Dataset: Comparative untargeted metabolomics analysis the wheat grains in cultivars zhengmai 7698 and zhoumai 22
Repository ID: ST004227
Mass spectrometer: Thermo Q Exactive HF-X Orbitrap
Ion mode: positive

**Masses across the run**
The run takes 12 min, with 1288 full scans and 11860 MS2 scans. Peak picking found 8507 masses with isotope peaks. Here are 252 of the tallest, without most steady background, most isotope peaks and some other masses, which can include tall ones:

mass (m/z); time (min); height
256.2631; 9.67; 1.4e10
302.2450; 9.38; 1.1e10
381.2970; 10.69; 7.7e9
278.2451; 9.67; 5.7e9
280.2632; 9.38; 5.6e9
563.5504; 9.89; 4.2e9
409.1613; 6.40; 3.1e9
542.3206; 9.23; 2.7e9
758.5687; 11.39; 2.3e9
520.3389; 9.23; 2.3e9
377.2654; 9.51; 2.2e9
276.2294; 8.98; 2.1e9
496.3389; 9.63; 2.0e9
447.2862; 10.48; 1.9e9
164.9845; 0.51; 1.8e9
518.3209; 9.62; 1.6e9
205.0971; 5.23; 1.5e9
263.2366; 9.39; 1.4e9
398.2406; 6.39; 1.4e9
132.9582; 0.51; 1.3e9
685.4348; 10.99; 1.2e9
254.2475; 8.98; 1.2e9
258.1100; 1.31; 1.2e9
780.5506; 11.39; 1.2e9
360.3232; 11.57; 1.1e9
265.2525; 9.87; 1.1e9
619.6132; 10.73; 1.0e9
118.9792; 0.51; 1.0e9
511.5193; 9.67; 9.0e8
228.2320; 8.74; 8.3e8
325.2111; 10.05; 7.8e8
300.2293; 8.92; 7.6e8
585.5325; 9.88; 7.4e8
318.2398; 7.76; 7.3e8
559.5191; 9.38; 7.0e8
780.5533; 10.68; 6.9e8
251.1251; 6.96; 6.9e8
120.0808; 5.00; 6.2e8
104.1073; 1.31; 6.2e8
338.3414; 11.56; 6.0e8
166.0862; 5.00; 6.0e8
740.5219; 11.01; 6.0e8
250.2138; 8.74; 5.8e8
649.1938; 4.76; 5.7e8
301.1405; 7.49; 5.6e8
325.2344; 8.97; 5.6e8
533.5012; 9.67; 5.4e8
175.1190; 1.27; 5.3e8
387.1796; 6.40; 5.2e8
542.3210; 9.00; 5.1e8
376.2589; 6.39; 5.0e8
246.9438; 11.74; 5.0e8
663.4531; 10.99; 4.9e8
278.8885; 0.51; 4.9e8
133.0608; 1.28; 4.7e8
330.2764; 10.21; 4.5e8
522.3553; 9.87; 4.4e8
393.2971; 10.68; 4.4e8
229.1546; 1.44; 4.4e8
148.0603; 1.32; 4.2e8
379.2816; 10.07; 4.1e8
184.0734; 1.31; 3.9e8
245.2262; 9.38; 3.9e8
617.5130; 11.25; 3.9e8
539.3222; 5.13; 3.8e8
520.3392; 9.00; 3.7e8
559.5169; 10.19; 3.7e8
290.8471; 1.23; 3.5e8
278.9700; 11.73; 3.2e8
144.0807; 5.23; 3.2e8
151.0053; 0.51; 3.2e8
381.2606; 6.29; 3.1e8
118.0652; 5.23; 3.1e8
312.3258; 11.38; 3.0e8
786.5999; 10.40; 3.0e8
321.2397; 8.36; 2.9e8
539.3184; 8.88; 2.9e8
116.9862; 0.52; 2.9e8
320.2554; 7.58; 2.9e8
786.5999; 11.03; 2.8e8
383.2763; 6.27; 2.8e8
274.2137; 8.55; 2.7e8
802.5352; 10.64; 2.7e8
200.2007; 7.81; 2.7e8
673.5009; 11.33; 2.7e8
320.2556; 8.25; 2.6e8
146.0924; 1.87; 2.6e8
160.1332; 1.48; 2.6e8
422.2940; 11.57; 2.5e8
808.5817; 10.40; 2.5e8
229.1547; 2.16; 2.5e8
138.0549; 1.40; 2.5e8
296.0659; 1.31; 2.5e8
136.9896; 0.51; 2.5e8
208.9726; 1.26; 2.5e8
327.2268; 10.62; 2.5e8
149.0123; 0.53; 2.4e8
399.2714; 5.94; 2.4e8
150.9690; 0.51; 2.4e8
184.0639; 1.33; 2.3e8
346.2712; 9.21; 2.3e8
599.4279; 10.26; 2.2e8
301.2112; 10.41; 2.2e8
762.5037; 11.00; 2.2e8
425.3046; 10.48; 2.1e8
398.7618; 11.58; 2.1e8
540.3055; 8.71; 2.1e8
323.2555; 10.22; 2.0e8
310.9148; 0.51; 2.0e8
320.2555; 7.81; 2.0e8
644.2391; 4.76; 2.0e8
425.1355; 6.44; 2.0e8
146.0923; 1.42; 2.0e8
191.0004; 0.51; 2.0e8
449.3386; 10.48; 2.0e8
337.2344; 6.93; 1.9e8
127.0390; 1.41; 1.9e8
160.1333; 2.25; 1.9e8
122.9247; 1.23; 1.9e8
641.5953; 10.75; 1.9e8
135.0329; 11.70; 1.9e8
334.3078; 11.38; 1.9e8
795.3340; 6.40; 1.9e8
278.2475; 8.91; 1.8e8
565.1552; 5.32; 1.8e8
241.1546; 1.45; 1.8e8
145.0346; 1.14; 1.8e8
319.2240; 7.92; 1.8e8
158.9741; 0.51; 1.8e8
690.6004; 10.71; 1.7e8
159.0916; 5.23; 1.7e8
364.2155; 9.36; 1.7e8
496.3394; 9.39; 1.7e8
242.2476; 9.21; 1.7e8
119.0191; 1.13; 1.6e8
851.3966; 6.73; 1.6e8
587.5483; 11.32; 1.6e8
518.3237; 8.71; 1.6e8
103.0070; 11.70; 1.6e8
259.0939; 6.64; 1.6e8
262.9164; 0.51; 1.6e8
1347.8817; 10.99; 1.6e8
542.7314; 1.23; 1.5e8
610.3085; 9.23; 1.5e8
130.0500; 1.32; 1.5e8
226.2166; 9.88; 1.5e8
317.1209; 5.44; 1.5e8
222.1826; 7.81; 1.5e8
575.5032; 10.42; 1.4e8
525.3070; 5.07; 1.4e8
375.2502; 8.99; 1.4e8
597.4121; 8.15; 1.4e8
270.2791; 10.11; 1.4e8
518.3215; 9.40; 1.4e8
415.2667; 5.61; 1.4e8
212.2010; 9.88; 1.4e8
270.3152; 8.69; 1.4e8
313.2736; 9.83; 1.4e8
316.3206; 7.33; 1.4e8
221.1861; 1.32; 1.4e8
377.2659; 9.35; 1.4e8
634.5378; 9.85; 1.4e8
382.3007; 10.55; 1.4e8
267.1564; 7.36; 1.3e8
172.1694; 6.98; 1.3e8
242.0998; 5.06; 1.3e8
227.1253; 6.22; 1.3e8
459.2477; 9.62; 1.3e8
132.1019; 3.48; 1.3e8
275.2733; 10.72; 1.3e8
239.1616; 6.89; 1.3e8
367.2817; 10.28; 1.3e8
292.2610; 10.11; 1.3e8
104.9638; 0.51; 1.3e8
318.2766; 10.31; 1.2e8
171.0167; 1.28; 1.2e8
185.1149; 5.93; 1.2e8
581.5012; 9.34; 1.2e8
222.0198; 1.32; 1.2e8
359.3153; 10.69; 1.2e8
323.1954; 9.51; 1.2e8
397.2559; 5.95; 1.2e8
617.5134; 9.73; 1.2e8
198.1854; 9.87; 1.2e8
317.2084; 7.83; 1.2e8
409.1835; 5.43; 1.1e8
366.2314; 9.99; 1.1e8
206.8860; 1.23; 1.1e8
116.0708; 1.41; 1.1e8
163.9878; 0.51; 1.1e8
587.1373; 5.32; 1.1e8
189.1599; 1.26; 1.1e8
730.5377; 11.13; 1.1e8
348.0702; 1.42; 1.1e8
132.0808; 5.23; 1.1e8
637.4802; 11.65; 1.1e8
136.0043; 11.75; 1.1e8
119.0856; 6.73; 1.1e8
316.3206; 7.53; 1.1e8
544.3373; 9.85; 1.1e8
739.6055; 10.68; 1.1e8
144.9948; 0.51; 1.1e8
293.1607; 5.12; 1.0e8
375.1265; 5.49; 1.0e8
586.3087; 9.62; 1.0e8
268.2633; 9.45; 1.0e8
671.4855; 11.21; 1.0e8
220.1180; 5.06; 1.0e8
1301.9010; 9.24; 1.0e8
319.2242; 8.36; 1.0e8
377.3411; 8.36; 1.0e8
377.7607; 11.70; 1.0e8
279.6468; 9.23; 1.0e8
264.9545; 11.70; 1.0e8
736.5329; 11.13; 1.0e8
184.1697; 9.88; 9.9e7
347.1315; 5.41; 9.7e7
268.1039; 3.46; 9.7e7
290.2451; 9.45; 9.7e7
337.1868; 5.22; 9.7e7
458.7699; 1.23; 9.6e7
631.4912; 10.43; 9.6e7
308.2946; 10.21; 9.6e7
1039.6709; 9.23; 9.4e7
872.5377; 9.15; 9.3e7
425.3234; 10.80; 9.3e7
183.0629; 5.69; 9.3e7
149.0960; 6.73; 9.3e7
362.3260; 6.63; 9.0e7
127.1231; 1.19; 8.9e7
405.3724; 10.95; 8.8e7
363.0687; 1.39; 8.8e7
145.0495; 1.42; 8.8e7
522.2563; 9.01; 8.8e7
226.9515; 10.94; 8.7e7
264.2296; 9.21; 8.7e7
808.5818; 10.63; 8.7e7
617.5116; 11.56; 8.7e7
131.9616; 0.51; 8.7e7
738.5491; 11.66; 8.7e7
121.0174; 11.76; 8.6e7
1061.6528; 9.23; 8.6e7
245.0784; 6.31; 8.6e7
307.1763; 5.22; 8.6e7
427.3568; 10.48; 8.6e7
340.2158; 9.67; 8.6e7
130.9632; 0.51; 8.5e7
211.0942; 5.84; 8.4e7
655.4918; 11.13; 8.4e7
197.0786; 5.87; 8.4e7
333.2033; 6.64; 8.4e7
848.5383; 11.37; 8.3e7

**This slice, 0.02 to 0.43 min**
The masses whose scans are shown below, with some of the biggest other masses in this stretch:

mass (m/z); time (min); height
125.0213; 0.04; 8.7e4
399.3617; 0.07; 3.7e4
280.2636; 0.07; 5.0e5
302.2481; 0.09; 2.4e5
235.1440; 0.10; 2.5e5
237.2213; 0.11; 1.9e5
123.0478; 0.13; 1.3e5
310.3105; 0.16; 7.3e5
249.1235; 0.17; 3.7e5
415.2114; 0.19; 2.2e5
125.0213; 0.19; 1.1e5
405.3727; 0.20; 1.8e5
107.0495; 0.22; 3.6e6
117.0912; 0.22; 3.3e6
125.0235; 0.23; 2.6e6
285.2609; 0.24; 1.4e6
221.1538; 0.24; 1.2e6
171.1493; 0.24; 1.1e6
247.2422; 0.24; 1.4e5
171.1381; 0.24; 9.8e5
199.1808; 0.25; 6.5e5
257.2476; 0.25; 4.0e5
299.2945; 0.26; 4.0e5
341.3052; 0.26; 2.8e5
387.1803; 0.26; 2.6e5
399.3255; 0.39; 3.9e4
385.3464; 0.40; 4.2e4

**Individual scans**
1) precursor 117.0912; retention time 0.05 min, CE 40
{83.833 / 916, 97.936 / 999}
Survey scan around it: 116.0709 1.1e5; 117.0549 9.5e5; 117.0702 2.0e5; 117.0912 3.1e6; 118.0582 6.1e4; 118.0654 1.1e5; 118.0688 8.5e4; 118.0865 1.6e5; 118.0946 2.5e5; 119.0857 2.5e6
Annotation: Best ion formula, uncertain: C6H13O2+. This scan alone may not settle the call. Much of the strong signal is not assigned to this ion.

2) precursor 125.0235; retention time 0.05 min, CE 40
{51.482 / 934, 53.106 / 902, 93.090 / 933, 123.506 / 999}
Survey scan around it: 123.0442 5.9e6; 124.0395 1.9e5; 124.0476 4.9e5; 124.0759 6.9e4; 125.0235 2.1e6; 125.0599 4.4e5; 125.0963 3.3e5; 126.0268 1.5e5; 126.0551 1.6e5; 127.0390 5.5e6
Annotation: Best ion formula, uncertain: C6H5O3+. May be an in-source fragment. Much of the strong signal is not assigned to this ion.

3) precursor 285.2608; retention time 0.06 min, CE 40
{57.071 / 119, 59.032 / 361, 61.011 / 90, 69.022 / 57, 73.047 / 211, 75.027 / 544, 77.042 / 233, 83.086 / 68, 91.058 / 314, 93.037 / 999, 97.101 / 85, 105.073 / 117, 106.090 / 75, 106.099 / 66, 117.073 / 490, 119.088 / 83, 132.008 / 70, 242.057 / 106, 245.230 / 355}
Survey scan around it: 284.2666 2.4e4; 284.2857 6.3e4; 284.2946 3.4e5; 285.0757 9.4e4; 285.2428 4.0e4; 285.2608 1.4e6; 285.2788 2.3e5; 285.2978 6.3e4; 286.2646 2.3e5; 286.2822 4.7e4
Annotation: By mass alone: 97.101 C7H13+, 83.086 C6H11+, 57.071 C4H9+.

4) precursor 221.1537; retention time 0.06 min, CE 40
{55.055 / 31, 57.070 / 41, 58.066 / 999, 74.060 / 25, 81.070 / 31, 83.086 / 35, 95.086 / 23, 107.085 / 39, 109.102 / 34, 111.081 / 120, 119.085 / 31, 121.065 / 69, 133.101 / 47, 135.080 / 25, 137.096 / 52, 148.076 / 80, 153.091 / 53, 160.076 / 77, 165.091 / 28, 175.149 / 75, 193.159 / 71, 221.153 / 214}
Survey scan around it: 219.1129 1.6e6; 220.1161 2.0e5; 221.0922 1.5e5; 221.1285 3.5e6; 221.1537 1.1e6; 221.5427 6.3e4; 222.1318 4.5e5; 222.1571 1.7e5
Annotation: Best ion formula, uncertain: C14H21O2+. The spectrum may be mixed.

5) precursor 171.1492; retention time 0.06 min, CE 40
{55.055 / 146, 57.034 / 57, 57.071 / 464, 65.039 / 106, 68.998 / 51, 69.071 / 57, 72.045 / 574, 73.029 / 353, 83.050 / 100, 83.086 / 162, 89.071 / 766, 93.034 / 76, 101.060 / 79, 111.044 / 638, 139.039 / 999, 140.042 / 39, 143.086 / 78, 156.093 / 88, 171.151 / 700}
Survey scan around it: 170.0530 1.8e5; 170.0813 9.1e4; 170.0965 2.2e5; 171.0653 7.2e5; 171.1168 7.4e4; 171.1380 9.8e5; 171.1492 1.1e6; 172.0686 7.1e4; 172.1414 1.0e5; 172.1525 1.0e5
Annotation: Best ion formula, uncertain: C9H19N2O+. Confidence 0.79. The spectrum may be mixed.
Fragment ions: 171.151 precursor | 93.034 C6H5O+ | 89.071 C3H9N2O+ loss of C6H10 | 83.086 C6H11+ loss of C3H8N2O | 83.050 C5H7O+ loss of C4H12N2 | 72.045 C3H6NO+ loss of C6H13N | 69.071 C5H9+ | 65.039 C5H5+ | 57.071 C4H9+ | 57.034 C3H5O+ | 55.055 C4H7+

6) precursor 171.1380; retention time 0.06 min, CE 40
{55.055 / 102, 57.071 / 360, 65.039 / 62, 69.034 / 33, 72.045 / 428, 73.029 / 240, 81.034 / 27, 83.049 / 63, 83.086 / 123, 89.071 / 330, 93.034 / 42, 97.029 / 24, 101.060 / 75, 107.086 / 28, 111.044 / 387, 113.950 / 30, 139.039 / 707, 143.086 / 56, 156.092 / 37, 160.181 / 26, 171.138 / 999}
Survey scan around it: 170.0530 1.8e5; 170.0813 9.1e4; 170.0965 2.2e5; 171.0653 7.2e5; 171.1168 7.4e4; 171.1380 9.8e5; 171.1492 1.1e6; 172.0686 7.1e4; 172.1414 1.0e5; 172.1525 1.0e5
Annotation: Likely formula C10H18O2 ([M+H]+, ion C10H19O2+). The spectrum may be mixed.

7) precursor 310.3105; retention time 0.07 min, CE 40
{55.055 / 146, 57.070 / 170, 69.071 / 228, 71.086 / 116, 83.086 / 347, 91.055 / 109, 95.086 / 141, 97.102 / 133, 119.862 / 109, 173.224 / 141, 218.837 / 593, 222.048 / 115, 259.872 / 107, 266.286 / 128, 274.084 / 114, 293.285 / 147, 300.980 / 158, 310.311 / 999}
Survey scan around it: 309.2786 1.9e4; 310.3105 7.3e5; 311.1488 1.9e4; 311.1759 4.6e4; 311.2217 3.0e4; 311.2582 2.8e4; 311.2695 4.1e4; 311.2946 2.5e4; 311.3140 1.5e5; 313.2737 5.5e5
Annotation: Best ion formula, uncertain: C20H40NO+. Confidence 0.83.
Fragment ions: 310.311 precursor | 293.285 C20H37O+ loss of NH3 | 266.286 C18H36N+ loss of C2H4O | 97.102 C7H13+ | 95.086 C7H11+ | 91.055 C7H7+ | 83.086 C6H11+ | 71.086 C5H11+ | 69.071 C5H9+ | 57.070 C4H9+ | 55.055 C4H7+

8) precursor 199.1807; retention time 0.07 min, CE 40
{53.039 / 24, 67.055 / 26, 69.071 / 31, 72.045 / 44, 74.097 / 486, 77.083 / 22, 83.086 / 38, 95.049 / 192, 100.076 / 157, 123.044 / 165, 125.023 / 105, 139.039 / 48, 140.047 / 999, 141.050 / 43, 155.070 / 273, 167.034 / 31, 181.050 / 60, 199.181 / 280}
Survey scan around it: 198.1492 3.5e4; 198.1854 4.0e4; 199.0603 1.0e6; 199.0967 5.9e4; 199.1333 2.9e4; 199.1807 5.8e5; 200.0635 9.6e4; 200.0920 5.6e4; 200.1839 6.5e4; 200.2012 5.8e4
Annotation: Likely formula C11H22N2O ([M+H]+, ion C11H23N2O+). Much of the strong signal is not assigned to this ion. The spectrum may be mixed.

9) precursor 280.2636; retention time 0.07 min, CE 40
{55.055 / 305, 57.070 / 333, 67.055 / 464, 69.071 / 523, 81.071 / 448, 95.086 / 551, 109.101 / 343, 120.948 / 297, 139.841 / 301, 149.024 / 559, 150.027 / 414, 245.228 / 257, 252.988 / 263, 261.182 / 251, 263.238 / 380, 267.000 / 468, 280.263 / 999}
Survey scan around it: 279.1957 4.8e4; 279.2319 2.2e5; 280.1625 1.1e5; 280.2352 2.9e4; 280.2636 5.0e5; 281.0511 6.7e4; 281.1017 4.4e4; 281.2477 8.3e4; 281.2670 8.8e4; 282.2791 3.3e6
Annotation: Ion formula C18H34NO+; adduct and structure open. Confidence 0.98.
Fragment ions: 280.263 precursor | 263.238 C18H31O+ loss of NH3 | 109.101 C8H13+ | 95.086 C7H11+ | 81.071 C6H9+ | 69.071 C5H9+ | 67.055 C5H7+ | 57.070 C4H9+ | 55.055 C4H7+

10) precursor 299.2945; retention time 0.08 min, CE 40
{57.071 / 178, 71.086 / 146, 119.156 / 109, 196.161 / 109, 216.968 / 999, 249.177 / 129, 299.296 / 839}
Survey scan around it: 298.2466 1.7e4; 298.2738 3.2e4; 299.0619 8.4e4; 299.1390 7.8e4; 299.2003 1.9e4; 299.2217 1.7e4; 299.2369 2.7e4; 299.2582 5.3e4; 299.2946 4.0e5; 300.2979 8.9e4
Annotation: Best ion formula, uncertain: C19H39O2+.

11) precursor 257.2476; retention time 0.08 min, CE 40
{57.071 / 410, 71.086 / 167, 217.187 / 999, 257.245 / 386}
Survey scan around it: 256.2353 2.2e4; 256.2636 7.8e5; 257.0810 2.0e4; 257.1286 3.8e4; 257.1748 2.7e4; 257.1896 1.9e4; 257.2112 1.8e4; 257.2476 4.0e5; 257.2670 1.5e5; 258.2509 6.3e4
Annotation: Ion formula C16H33O2+; adduct and structure open.

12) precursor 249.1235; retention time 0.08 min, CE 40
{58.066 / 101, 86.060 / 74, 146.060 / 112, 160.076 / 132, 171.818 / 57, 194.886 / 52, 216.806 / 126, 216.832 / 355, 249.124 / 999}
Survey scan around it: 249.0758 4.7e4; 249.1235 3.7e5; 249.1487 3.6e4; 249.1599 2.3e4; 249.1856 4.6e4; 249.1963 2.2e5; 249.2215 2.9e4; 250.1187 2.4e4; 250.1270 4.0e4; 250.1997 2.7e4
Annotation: Ion formula C13H17N2O3+; adduct and structure open. This scan alone may not settle the call. The spectrum may be mixed.

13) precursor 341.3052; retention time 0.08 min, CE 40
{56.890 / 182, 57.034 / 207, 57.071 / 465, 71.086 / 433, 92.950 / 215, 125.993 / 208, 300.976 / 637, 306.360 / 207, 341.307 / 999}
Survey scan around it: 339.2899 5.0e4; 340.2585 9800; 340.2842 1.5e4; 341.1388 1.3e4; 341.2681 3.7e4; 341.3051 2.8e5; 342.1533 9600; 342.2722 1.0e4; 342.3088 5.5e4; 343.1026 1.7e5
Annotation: Best ion formula, uncertain: C21H41O3+.

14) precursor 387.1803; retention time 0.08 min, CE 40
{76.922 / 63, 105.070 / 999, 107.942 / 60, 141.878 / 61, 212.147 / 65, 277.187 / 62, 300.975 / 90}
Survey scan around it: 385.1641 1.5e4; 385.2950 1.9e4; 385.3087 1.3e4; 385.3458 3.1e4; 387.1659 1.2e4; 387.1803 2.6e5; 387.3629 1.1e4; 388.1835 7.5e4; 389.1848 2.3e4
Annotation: Best ion formula, uncertain: C22H27O6+. This scan alone may not settle the call. Confidence 0.72.
Fragment ions: 105.070 C8H9+
Possible structures for C22H26O6 [M+H]+ (probability): Cc1ccc(C2OC3COC(c4ccc(C)cc4)OC3C(C(O)CO)O2)cc1 0.29 | none of these 0.71

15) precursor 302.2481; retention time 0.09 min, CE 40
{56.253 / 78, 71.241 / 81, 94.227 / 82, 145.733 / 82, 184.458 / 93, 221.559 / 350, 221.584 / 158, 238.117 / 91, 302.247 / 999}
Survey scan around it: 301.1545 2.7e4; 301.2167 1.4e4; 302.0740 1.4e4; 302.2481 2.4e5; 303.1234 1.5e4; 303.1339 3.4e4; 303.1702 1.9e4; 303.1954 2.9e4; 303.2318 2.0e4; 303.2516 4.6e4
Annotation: Ion formula C20H32NO+; adduct and structure open. This scan alone may not settle the call.

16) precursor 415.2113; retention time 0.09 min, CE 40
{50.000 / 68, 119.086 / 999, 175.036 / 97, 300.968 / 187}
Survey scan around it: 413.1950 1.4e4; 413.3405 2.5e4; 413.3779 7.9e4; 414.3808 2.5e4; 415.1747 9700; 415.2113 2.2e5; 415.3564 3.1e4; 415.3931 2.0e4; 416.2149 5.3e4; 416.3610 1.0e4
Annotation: Best ion formula, uncertain: C24H31O6+. Confidence 0.54.
Fragment ions: 119.086 C9H11+

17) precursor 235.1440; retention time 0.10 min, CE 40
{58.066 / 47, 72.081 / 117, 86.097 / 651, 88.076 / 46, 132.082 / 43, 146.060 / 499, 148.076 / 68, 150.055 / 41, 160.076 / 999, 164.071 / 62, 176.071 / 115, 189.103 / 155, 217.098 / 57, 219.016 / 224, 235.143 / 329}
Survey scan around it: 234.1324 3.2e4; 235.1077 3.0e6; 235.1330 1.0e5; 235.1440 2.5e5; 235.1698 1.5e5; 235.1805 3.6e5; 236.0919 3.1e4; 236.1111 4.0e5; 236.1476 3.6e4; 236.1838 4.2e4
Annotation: [M+H]+ of C13H18N2O2; best candidate, uncertain: CC(O)CNCCc1c[nH]c2ccc(O)cc12. Confidence 0.53. Likely class: Indoles and derivatives. The spectrum may be mixed.
Fragment ions: 235.143 precursor | 189.103 C11H13N2O+ loss of C2H6O | 176.071 C10H10NO2+ loss of C3H9N | 164.071 C9H10NO2+ loss of C4H9N | 160.076 C10H10NO+ loss of C3H9NO | 150.055 C8H8NO2+ loss of C5H11N | 148.076 C9H10NO+ loss of C4H9NO | 146.060 C9H8NO+ loss of C4H11NO | 132.082 C9H10N+ | 88.076 C4H10NO+ | 86.097 C5H12N+ | 72.081 C4H10N+ | 58.066 C3H8N+
Possible structures for C13H18N2O2 [M+H]+ (probability): CC(O)CNCCc1c[nH]c2ccc(O)cc12 0.53 | CC(CO)NCCc1c[nH]c2ccc(O)cc12 0.04 | none of these 0.43

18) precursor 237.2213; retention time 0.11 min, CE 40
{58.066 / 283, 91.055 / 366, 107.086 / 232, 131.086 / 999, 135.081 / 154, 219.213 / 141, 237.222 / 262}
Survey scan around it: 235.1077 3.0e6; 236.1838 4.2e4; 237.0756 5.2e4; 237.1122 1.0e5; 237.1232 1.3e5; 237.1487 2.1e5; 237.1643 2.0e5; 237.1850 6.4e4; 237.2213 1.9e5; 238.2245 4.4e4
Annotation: Best ion formula, uncertain: C16H29O+. This scan alone may not settle the call. The spectrum may be mixed.

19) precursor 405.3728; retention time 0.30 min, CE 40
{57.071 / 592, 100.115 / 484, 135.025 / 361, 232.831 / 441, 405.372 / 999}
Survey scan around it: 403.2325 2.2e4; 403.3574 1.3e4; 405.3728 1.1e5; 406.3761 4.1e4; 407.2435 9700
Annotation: Best ion formula, uncertain: C27H49O2+. This scan alone may not settle the call.

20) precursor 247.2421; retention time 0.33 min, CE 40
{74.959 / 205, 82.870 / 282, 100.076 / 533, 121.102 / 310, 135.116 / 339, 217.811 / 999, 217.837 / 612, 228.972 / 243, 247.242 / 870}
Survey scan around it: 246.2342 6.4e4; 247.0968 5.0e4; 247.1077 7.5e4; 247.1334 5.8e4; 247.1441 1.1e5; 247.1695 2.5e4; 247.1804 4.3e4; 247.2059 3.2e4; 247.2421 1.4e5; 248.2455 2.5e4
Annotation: Best ion formula, uncertain: C18H31+. This scan alone may not settle the call. The spectrum may be mixed.

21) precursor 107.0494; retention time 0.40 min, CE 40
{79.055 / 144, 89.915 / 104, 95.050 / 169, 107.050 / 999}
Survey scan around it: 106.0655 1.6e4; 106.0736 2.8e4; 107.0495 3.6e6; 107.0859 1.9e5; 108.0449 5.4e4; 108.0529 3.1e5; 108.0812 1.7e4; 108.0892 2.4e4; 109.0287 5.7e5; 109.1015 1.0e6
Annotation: Ion formula C7H7O+; adduct and structure open. Confidence 0.92.
Fragment ions: 107.050 precursor | 79.055 C6H7+ loss of CO

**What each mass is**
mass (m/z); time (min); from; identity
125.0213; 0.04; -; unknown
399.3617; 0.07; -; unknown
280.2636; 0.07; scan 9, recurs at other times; C18H34NO+ (perhaps background, or a peak's tail)
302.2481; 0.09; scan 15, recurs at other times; probably C20H32NO+ (perhaps background, or a peak's tail)
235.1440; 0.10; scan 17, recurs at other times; tentatively CC(O)CNCCc1c[nH]c2ccc(O)cc12, C13H18N2O2 [M+H]+ (the spectrum may be mixed) (perhaps background, or a peak's tail)
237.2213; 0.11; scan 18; tentatively C16H29O+ (the spectrum may be mixed)
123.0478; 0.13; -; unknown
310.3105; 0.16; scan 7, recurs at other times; tentatively C20H40NO+ (perhaps background, or a peak's tail)
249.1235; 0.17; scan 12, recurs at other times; probably C13H17N2O3+ (the spectrum may be mixed) (perhaps background, or a peak's tail)
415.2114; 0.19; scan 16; tentatively C24H31O6+
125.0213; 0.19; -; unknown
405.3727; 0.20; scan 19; tentatively C27H49O2+
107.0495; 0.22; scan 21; C7H7O+
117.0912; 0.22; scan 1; tentatively C6H13O2+ (the spectrum may be mixed)
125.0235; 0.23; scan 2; tentatively C6H5O3+ (the spectrum may be mixed)
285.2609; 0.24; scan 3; unknown
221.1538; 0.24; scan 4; tentatively C14H21O2+ (the spectrum may be mixed)
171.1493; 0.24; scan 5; tentatively C9H19N2O+ (the spectrum may be mixed)
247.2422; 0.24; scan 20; tentatively C18H31+ (the spectrum may be mixed)
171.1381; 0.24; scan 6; probably C10H18O2 [M+H]+ (the spectrum may be mixed)
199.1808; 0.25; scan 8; probably C11H22N2O [M+H]+ (the spectrum may be mixed)
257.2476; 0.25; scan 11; probably C16H33O2+
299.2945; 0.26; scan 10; tentatively C19H39O2+
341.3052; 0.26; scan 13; tentatively C21H41O3+
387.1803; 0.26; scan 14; tentatively C22H27O6+
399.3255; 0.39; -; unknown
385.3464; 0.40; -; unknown